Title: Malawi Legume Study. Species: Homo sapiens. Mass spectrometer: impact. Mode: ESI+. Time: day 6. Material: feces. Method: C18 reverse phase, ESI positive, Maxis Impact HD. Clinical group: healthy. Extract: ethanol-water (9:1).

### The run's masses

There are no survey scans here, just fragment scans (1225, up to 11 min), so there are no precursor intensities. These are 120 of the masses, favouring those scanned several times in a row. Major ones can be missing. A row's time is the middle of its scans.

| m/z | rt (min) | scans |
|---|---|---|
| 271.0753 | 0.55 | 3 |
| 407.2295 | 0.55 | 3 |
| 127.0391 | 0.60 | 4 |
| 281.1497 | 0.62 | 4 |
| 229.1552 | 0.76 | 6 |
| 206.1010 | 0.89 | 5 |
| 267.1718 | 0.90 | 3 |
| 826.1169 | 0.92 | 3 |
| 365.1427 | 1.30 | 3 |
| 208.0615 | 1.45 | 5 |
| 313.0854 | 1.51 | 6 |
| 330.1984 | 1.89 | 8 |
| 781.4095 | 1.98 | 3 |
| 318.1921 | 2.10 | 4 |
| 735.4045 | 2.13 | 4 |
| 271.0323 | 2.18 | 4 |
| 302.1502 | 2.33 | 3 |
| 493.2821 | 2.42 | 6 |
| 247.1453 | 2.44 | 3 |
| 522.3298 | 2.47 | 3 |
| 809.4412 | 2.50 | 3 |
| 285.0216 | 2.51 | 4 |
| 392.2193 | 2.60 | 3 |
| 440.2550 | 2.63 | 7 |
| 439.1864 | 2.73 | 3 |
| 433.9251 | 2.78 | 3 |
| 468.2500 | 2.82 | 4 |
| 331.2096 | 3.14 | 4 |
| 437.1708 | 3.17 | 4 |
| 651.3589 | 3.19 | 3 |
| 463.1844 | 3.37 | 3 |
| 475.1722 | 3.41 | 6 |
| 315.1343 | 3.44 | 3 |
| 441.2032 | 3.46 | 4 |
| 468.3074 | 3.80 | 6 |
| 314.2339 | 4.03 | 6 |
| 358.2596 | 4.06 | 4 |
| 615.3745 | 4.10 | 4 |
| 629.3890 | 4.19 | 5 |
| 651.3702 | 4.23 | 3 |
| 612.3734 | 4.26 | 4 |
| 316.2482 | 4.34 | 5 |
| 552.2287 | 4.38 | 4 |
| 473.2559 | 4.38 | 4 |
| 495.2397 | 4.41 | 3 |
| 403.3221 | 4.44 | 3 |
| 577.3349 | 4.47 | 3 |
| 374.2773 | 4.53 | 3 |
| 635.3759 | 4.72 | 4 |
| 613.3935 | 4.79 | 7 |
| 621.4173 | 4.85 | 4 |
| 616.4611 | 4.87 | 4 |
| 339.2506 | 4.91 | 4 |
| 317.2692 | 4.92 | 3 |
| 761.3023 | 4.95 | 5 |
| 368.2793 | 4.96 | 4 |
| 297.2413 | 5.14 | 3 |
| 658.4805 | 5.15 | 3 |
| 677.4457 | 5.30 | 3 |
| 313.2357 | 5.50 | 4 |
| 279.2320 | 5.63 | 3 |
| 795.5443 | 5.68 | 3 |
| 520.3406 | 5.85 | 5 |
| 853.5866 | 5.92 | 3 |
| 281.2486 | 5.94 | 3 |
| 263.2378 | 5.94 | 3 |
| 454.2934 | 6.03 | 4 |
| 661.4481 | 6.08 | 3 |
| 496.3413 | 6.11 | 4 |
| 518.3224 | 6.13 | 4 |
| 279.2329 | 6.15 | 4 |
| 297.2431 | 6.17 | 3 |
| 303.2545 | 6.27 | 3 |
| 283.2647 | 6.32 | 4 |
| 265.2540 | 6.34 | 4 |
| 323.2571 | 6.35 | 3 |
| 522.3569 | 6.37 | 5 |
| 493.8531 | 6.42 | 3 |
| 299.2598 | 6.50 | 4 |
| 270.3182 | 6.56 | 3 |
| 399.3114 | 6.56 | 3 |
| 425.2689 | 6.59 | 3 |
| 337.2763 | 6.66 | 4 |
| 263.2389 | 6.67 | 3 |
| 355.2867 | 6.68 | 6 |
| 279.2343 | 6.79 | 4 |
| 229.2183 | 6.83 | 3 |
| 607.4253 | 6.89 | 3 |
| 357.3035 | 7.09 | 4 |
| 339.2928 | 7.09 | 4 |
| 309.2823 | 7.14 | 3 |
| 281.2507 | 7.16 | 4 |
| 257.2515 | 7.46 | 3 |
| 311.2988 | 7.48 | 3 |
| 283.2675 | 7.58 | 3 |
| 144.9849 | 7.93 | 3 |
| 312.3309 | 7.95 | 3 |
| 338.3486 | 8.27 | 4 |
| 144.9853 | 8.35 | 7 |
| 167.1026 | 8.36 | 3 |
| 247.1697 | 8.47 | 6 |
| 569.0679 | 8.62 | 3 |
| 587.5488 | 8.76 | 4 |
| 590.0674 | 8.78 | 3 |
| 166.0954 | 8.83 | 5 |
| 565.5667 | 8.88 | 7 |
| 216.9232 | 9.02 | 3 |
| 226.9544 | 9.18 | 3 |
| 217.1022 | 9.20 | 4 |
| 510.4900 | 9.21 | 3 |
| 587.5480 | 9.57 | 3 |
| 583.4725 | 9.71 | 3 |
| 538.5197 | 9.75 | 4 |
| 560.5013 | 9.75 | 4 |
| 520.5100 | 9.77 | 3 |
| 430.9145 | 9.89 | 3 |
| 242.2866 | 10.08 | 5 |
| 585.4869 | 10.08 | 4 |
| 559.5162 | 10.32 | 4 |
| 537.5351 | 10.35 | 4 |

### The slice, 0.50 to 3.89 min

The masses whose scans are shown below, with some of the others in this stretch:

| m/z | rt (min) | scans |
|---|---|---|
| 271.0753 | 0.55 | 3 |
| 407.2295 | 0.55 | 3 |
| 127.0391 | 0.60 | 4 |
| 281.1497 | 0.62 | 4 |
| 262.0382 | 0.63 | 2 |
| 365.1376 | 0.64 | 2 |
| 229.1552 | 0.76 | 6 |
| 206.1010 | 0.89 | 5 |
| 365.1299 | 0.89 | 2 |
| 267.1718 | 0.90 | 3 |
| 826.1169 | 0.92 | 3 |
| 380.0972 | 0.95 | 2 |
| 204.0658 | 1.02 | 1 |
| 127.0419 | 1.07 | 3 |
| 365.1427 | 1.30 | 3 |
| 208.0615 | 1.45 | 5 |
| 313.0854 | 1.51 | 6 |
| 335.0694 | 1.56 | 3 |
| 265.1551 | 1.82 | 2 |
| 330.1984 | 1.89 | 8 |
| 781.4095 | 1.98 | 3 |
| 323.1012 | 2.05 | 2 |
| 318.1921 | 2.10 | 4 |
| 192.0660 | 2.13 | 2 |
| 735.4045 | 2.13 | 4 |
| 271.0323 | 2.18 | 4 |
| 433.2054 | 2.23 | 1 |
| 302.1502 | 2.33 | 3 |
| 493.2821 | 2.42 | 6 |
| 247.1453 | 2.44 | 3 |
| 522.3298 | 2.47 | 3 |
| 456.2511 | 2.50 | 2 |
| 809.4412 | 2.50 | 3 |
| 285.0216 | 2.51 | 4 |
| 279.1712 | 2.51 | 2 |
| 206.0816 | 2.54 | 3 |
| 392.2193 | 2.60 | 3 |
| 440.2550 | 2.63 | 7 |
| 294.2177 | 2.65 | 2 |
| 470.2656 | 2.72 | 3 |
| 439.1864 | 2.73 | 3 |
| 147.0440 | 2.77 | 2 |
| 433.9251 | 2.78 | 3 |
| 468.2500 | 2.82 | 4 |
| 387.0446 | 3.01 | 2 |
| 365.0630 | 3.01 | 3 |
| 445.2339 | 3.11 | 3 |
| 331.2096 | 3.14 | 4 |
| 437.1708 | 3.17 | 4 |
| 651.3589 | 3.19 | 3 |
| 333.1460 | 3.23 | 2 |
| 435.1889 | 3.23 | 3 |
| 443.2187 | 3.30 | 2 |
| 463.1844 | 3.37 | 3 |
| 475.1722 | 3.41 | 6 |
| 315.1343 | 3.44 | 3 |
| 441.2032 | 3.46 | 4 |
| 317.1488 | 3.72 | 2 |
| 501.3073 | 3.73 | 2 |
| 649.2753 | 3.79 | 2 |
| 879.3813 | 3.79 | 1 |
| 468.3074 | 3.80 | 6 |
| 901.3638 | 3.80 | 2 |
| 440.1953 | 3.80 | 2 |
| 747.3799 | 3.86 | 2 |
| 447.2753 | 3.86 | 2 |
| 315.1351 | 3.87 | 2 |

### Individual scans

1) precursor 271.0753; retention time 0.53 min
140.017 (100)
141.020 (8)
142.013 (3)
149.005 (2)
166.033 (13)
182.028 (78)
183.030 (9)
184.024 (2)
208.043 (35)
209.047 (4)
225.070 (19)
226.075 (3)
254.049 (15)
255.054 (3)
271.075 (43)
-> Likely 3-(Cystein-S-yl)paracetamol, CC(=O)Nc1ccc(O)c(SCC(N)C(=O)O)c1 (C11H14N2O4S, [M+H]+). Likely class: Carboxylic acids and derivatives.
Possible structures for C11H14N2O4S [M+H]+ (probability):
  3-(Cystein-S-yl)paracetamol, CC(=O)Nc1ccc(O)c(SCC(N)C(=O)O)c1, p=76%
  none of these, p=24%
Annotated peaks:
  m/z 140.017 C6H6NOS+
  m/z 166.033 C8H8NOS+
  m/z 182.028 C8H8NO2S+ from *Sc1cc(NC(C)=O)ccc1O
  m/z 208.043 C10H10NO2S+ (CH5NO2 lost)
  m/z 225.070 C10H13N2O2S+ (CH2O2 lost)
  m/z 254.049 C11H12NO4S+ (NH3 lost)
  m/z 271.075 C11H15N2O4S+ precursor

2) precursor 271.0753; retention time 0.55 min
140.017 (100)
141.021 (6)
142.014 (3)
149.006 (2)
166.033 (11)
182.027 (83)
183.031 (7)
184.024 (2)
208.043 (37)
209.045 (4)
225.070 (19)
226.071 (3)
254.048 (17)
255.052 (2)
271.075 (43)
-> Likely 3-(Cystein-S-yl)paracetamol, CC(=O)Nc1ccc(O)c(SCC(N)C(=O)O)c1 (C11H14N2O4S, [M+H]+). Likely class: Carboxylic acids and derivatives.
Possible structures for C11H14N2O4S [M+H]+ (probability):
  3-(Cystein-S-yl)paracetamol, CC(=O)Nc1ccc(O)c(SCC(N)C(=O)O)c1, p=76%
  none of these, p=24%
Annotated peaks:
  m/z 140.017 C6H6NOS+
  m/z 166.033 C8H8NOS+
  m/z 182.027 C8H8NO2S+ from *Sc1cc(NC(C)=O)ccc1O
  m/z 208.043 C10H10NO2S+ (CH5NO2 lost)
  m/z 225.070 C10H13N2O2S+ (CH2O2 lost)
  m/z 254.048 C11H12NO4S+ (NH3 lost)
  m/z 271.075 C11H15N2O4S+ precursor

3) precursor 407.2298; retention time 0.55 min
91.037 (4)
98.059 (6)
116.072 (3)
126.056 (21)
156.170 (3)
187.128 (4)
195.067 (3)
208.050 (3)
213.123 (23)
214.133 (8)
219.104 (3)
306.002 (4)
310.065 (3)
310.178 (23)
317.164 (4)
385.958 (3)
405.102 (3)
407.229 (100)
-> Ion formula probably C20H31N4O5+.
Possible structures for C20H30N4O5 [M+H]+ (probability):
  O=C(OC(=O)C1CCCN1C(=O)C1CCCN1)C1CCCN1C(=O)C1CCCN1, p=14%
  O=C(O)C1CCCN1C(=O)C1CCCN1C(=O)C1CCCN1C(=O)C1CCCN1 (in silico), p=12%
  none of these, p=74%
Annotated peaks:
  m/z 116.072 C5H10NO2+
  m/z 126.056 C6H8NO2+
  m/z 213.123 C10H17N2O3+
  m/z 219.104 C13H15O3+
  m/z 310.178 C15H24N3O4+ (C5H7NO lost)
  m/z 317.164 C16H21N4O3+ (C4H10O2 lost)
  m/z 407.229 C20H31N4O5+ precursor

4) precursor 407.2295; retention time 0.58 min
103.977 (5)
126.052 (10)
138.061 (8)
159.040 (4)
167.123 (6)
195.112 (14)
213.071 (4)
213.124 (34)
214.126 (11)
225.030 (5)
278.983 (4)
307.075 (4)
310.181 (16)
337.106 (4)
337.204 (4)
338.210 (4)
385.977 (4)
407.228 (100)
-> Likely formula C20H30N4O5 ([M+H]+, ion C20H31N4O5+).
Possible structures for C20H30N4O5 [M+H]+ (probability):
  O=C(OC(=O)C1CCCN1C(=O)C1CCCN1)C1CCCN1C(=O)C1CCCN1, p=12%
  O=C(O)C1CCCN1C(=O)C1CCCN1C(=O)C1CCCN1C(=O)C1CCCN1 (in silico), p=12%
  none of these, p=76%
Annotated peaks:
  m/z 159.040 C5H7N2O4+
  m/z 195.112 C10H15N2O2+
  m/z 213.071 C17H9+
  m/z 213.124 C10H17N2O3+
  m/z 338.210 C17H28N3O4+ (C3H3NO lost)
  m/z 407.228 C20H31N4O5+ precursor

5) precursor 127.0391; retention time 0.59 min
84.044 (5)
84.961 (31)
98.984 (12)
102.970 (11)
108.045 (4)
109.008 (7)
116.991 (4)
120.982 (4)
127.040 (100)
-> Reads as inorganic or metal-containing ion.

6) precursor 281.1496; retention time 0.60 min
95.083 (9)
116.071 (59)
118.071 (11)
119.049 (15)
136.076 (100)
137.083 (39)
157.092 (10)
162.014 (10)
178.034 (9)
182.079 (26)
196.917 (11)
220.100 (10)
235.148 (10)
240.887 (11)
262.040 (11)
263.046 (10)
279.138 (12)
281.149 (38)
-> Likely formula C14H20N2O4 ([M+H]+, ion C14H21N2O4+). Likely class: Carboxylic acids and derivatives.
Annotated peaks:
  m/z 116.071 C5H10NO2+
  m/z 119.049 C8H7O+
  m/z 136.076 C8H10NO+
  m/z 137.083 C5H13O4+
  m/z 220.100 C12H14NO3+ (C2H7NO lost)
  m/z 235.148 C13H19N2O2+ (CH2O2 lost)
  m/z 281.149 C14H21N2O4+ precursor

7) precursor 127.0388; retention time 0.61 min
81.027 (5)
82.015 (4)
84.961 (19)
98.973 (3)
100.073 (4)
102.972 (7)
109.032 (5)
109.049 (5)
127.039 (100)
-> Ion formula probably C6H7O3+. A better scan would help confirm this.

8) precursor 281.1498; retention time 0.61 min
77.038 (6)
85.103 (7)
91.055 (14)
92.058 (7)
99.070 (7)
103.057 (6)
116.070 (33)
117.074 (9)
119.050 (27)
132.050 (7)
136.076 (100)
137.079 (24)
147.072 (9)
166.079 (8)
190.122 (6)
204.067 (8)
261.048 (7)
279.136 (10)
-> Likely formula C14H20N2O4 ([M+H]+, ion C14H21N2O4+). Likely class: Carboxylic acids and derivatives.
Annotated peaks:
  m/z 77.038 C6H5+
  m/z 85.103 C6H13+
  m/z 91.055 C7H7+
  m/z 116.070 C5H10NO2+
  m/z 119.050 C8H7O+
  m/z 136.076 C8H10NO+
  m/z 190.122 C12H16NO+ (C2H5NO3 lost)
  m/z 204.067 C11H10NO3+

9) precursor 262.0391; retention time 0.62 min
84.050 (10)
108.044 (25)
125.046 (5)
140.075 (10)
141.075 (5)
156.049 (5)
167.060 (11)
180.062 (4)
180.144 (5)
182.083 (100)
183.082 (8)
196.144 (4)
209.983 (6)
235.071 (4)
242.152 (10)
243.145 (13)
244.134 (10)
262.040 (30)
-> Likely formula C9H11NO6S ([M+H]+, ion C9H12NO6S+).
Possible structures for C9H11NO6S [M+H]+ (probability):
  2-methoxyacetaminophen sulfate, COc1cc(OS(=O)(=O)O)ccc1NC(C)=O, p=20%
  (4-acetamido-2-methoxyphenyl) hydrogen sulfate, COc1cc(NC(C)=O)ccc1OS(=O)(=O)O, p=5%
  none of these, p=75%
Annotated peaks:
  m/z 108.044 C6H6NO+
  m/z 125.046 C3H9O5+
  m/z 182.083 C9H12NO3+ (SO3 lost)
  m/z 262.040 C9H12NO6S+ precursor

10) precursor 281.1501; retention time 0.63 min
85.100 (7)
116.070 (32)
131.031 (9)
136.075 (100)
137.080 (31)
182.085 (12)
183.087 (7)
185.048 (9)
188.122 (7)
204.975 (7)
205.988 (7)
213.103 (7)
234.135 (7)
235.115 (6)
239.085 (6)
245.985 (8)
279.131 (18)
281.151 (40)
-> Ion formula probably C14H21N2O4+. Likely class: Carboxylic acids and derivatives.
Annotated peaks:
  m/z 85.100 C6H13+
  m/z 116.070 C5H10NO2+
  m/z 136.075 C8H10NO+
  m/z 213.103 C13H13N2O+
  m/z 281.151 C14H21N2O4+ precursor

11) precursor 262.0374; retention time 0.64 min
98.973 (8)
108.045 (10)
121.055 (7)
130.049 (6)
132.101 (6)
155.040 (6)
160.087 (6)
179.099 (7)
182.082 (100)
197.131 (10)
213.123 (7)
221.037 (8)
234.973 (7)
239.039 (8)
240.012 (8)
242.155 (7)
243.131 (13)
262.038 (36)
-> Likely formula C9H11NO6S ([M+H]+, ion C9H12NO6S+). A better scan would help confirm this.
Possible structures for C9H11NO6S [M+H]+ (probability):
  2-methoxyacetaminophen sulfate, COc1cc(OS(=O)(=O)O)ccc1NC(C)=O, p=15%
  (4-acetamido-2-methoxyphenyl) hydrogen sulfate, COc1cc(NC(C)=O)ccc1OS(=O)(=O)O, p=3%
  none of these, p=82%
Annotated peaks:
  m/z 108.045 C6H6NO+
  m/z 130.049 C5H8NO3+
  m/z 182.082 C9H12NO3+ (SO3 lost)
  m/z 262.038 C9H12NO6S+ precursor

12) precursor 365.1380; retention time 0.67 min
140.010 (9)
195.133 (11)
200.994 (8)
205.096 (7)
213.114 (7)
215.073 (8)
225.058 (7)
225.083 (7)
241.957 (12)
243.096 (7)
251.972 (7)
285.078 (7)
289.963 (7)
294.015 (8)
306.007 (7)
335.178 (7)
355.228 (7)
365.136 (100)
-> Ion formula probably C20H22NaO5+. This ion alone may not settle the call.

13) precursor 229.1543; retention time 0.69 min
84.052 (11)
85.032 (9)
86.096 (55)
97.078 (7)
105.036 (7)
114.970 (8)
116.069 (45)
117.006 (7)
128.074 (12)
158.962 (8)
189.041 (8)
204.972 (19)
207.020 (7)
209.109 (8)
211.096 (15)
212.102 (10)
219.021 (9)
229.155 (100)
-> Composition C11H21N2O3+; not identified further. A better scan would help confirm this.

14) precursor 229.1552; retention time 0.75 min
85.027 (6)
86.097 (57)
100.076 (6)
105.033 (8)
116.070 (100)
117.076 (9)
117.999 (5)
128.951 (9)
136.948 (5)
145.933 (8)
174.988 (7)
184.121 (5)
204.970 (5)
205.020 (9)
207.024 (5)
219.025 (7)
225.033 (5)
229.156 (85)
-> Likely formula C11H20N2O3 ([M+H]+, ion C11H21N2O3+).
Possible structures for C11H20N2O3 [M+H]+ (probability):
  H-Ile-Pro-OH, CCC(C)C(N)C(=O)N1CCCC1C(=O)O, p=15%
  Leucylproline, CC(C)CC(N)C(=O)N1CCCC1C(=O)O, p=9%
  none of these, p=76%
Annotated peaks:
  m/z 85.027 C4H5O2+
  m/z 86.097 C5H12N+
  m/z 100.076 C5H10NO+
  m/z 105.033 C7H5O+
  m/z 116.070 C5H10NO2+
  m/z 229.156 C11H21N2O3+ precursor

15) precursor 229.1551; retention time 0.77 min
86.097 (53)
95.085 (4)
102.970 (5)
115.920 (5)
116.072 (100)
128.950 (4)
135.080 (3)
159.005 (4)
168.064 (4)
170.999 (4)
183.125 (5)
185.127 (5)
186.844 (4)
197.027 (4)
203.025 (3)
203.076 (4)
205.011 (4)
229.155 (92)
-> Likely formula C11H20N2O3 ([M+H]+, ion C11H21N2O3+). Likely class: Carboxylic acids and derivatives. A better scan would help confirm this.
Possible structures for C11H20N2O3 [M+H]+ (probability):
  H-Ile-Pro-OH, CCC(C)C(N)C(=O)N1CCCC1C(=O)O, p=17%
  Leucylproline, CC(C)CC(N)C(=O)N1CCCC1C(=O)O, p=13%
  none of these, p=70%
Annotated peaks:
  m/z 86.097 C5H12N+
  m/z 116.072 C5H10NO2+
  m/z 229.155 C11H21N2O3+ precursor

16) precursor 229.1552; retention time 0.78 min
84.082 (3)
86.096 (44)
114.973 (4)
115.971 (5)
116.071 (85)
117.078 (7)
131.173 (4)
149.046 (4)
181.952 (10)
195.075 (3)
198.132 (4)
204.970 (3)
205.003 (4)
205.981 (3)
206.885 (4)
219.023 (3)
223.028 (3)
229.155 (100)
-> Likely formula C11H20N2O3 ([M+H]+, ion C11H21N2O3+). Likely class: Carboxylic acids and derivatives. A better scan would help confirm this.
Possible structures for C11H20N2O3 [M+H]+ (probability):
  H-Ile-Pro-OH, CCC(C)C(N)C(=O)N1CCCC1C(=O)O, p=9%
  Leucylproline, CC(C)CC(N)C(=O)N1CCCC1C(=O)O, p=7%
  none of these, p=84%
Annotated peaks:
  m/z 84.082 C5H10N+
  m/z 86.096 C5H12N+
  m/z 116.071 C5H10NO2+
  m/z 229.155 C11H21N2O3+ precursor

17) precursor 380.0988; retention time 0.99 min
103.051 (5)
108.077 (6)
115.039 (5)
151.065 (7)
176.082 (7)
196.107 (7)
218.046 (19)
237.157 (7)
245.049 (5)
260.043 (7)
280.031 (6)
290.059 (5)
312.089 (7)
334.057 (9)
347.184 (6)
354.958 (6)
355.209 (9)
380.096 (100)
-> Mass differences fit C2H6O to 334.057, C6H10O5 to 218.046.

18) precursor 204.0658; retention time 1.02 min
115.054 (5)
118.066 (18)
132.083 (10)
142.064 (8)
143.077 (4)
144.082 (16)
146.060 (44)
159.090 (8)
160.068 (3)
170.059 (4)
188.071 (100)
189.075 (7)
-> Composition C11H10NO3+; not identified further.

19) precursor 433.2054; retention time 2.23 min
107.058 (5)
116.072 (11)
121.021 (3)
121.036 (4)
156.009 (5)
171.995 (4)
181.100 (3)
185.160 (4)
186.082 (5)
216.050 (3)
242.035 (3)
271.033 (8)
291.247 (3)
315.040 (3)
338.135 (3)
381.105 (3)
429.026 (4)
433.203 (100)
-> Fragments with one fitting formula: 116.072 C5H10NO2+.

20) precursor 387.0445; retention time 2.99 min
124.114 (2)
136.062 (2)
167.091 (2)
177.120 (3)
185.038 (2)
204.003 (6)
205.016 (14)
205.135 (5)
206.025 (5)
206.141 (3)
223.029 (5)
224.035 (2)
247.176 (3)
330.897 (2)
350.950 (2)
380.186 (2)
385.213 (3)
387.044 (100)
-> Composition C16H16N2NaO4S2+; not identified further. This ion alone may not settle the call.

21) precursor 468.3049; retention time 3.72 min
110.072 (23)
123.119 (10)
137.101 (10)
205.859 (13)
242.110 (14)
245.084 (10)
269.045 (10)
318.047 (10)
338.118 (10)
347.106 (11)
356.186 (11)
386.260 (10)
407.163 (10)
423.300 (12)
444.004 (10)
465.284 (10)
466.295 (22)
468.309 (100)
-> Ion formula probably C27H43NNaO4+. This ion alone may not settle the call.

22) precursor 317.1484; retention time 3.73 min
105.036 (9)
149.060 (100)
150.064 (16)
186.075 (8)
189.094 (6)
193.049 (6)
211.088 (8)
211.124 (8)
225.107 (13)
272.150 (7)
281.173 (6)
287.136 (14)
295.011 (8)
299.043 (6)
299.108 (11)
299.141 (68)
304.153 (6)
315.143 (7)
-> Likely formula C17H20N2O4 ([M+H]+, ion C17H21N2O4+). A better scan would help confirm this.
Annotated peaks:
  m/z 105.036 C7H5O+
  m/z 149.060 C9H9O2+
  m/z 186.075 C8H12NO4+
  m/z 189.094 C12H13O2+
  m/z 193.049 C10H9O4+
  m/z 211.088 C13H11N2O+
  m/z 211.124 C14H15N2+
  m/z 299.141 C17H19N2O3+ (H2O lost)

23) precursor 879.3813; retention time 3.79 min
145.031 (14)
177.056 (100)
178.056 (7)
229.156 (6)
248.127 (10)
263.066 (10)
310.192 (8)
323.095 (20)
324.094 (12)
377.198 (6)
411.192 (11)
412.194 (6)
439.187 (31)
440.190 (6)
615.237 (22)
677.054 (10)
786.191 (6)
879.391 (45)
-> Ion formula probably C48H55N4O12+. A better scan would help confirm this.
Annotated peaks:
  m/z 177.056 C10H9O3+
  m/z 229.156 C11H21N2O3+
  m/z 263.066 C12H11N2O5+
  m/z 310.192 C19H24N3O+
  m/z 324.094 C11H18NO10+
  m/z 879.391 C48H55N4O12+ precursor

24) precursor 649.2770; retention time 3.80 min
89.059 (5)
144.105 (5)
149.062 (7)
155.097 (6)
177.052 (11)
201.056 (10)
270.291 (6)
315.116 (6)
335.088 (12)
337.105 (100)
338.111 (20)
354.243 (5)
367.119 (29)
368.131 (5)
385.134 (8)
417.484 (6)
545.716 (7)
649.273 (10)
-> Likely formula C35H40N2O10 ([M+H]+, ion C35H41N2O10+). A better scan would help confirm this.
Annotated peaks:
  m/z 177.052 C5H9N2O5+
  m/z 201.056 C12H9O3+
  m/z 354.243 C23H32NO2+
  m/z 367.119 C21H19O6+
  m/z 368.131 C24H18NO3+
  m/z 649.273 C35H41N2O10+ precursor

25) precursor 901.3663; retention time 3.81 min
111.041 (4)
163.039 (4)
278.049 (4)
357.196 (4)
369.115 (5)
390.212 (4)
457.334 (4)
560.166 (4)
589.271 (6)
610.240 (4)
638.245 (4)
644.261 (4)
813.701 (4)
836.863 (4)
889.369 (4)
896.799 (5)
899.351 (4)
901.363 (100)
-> Ion formula probably C48H54N4NaO12+. This ion alone may not settle the call.
Annotated peaks:
  m/z 163.039 C9H7O3+
  m/z 901.363 C48H54N4NaO12+ precursor

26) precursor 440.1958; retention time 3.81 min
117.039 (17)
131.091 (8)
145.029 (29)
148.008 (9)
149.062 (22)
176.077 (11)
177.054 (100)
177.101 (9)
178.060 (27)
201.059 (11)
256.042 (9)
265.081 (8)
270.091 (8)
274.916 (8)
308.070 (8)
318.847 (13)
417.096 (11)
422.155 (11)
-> Ion formula probably C21H30NO9+. A better scan would help confirm this.
Annotated peaks:
  m/z 145.029 C9H5O2+
  m/z 149.062 C9H9O2+
  m/z 177.054 C10H9O3+

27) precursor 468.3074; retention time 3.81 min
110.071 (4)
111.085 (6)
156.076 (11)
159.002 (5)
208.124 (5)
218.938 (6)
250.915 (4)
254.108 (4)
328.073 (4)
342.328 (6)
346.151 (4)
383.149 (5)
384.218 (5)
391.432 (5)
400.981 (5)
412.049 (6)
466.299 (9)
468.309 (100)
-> Ion formula probably C27H43NNaO4+. This ion alone may not settle the call.

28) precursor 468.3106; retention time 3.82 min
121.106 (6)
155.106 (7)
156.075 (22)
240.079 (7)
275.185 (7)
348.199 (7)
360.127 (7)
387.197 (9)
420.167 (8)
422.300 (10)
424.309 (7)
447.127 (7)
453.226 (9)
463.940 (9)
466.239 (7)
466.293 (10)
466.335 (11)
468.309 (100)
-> Composition C27H43NNaO4+; not identified further. This ion alone may not settle the call.

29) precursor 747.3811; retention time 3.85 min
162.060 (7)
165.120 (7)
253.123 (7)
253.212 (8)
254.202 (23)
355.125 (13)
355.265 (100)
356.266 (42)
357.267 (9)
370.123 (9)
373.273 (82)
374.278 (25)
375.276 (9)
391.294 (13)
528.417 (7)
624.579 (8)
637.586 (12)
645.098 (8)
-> Likely formula C36H58O16 ([M+H]+, ion C36H59O16+). Likely class: Steroids and steroid derivatives.
Annotated peaks:
  m/z 253.123 C17H17O2+
  m/z 355.125 C13H23O11+
  m/z 355.265 C24H35O2+
  m/z 373.273 C24H37O3+

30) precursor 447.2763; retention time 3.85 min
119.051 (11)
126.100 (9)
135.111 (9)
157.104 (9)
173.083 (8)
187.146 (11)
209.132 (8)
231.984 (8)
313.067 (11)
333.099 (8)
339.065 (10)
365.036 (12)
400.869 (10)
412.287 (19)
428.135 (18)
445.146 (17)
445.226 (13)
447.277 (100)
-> Ion formula probably C24H40NaO6+. This ion alone may not settle the call.

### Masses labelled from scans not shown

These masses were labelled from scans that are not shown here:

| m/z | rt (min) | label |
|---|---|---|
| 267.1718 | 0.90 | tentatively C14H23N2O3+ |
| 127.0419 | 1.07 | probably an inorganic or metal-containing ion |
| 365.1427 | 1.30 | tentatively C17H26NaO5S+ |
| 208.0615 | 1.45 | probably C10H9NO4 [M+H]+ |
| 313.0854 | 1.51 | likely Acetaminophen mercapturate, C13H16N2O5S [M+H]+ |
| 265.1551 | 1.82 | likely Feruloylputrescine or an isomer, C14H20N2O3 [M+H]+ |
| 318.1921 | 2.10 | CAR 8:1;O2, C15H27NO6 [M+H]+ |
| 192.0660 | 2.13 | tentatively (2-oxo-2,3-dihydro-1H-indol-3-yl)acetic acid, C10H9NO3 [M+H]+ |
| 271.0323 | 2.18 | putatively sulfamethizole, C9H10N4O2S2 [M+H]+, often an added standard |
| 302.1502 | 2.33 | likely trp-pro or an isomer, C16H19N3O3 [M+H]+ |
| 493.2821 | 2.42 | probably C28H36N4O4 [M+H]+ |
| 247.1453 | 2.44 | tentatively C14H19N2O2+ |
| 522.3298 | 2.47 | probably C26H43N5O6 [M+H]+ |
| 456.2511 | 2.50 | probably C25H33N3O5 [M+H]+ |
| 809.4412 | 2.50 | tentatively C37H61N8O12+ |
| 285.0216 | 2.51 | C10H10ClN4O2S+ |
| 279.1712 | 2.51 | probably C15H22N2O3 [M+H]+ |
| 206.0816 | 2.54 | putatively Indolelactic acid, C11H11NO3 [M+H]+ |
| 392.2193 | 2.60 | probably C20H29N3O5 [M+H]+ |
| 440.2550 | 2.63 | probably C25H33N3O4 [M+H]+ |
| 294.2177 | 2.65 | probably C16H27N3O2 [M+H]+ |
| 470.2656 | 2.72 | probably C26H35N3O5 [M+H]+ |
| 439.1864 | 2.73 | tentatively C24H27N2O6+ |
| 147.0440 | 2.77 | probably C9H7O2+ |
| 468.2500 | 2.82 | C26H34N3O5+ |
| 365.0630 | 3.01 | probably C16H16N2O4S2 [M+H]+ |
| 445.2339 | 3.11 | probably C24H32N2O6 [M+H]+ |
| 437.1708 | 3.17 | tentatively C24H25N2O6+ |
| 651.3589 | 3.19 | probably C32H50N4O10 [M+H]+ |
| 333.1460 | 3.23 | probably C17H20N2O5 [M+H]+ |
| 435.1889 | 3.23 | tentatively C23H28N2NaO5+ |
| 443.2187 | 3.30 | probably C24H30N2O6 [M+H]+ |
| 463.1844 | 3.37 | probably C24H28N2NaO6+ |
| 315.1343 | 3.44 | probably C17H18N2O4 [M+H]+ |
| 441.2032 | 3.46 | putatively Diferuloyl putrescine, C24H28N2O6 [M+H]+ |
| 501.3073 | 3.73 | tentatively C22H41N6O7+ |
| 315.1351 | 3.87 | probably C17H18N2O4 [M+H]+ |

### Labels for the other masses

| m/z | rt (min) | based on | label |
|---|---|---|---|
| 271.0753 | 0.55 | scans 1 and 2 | likely 3-(Cystein-S-yl)paracetamol, C11H14N2O4S [M+H]+ |
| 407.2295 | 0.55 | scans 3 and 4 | probably C20H30N4O5 [M+H]+ |
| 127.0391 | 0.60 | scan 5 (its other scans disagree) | probably an inorganic or metal-containing ion |
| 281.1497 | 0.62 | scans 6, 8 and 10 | probably C14H20N2O4 [M+H]+ |
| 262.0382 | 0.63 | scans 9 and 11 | probably C9H11NO6S [M+H]+ |
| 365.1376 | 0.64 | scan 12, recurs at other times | tentatively C20H22NaO5+ (perhaps background, or a peak's tail) |
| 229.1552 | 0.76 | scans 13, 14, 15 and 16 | probably C11H20N2O3 [M+H]+ |
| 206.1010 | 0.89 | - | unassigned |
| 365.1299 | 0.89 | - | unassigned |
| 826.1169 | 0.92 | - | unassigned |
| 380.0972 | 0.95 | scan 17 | unassigned |
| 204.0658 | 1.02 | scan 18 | probably C11H10NO3+ |
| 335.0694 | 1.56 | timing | probably [M+Na]+ of the molecule that gives 313.0854 (likely Acetaminophen mercapturate) |
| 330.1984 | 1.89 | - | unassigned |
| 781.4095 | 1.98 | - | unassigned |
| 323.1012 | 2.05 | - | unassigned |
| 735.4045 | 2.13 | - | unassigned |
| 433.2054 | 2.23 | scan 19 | unassigned |
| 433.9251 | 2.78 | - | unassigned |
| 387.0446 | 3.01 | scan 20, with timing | probably [M+Na]+ of the molecule that gives 365.0630 (C16H16N2O4S2) |
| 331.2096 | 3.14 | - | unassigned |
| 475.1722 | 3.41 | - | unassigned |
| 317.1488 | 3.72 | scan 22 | probably C17H20N2O4 [M+H]+ |
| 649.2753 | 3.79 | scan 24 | probably C35H40N2O10 [M+H]+ |
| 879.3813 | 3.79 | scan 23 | tentatively C48H55N4O12+ |
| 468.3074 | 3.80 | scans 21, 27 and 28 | tentatively C27H43NNaO4+ |
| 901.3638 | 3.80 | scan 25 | tentatively C48H54N4NaO12+ |
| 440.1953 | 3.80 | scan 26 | tentatively C21H30NO9+ |
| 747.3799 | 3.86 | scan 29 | probably C36H58O16 [M+H]+ |
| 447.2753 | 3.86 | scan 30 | tentatively C24H40NaO6+ |

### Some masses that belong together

- At 1.51 min, 2 masses probably come from one molecule, likely Acetaminophen mercapturate (C13H16N2O5S): 313.0854 [M+H]+ and 335.0694 [M+Na]+.
- At 3.01 min, 2 masses probably come from one molecule, C16H16N2O4S2: 365.0630 [M+H]+ and 387.0446 [M+Na]+.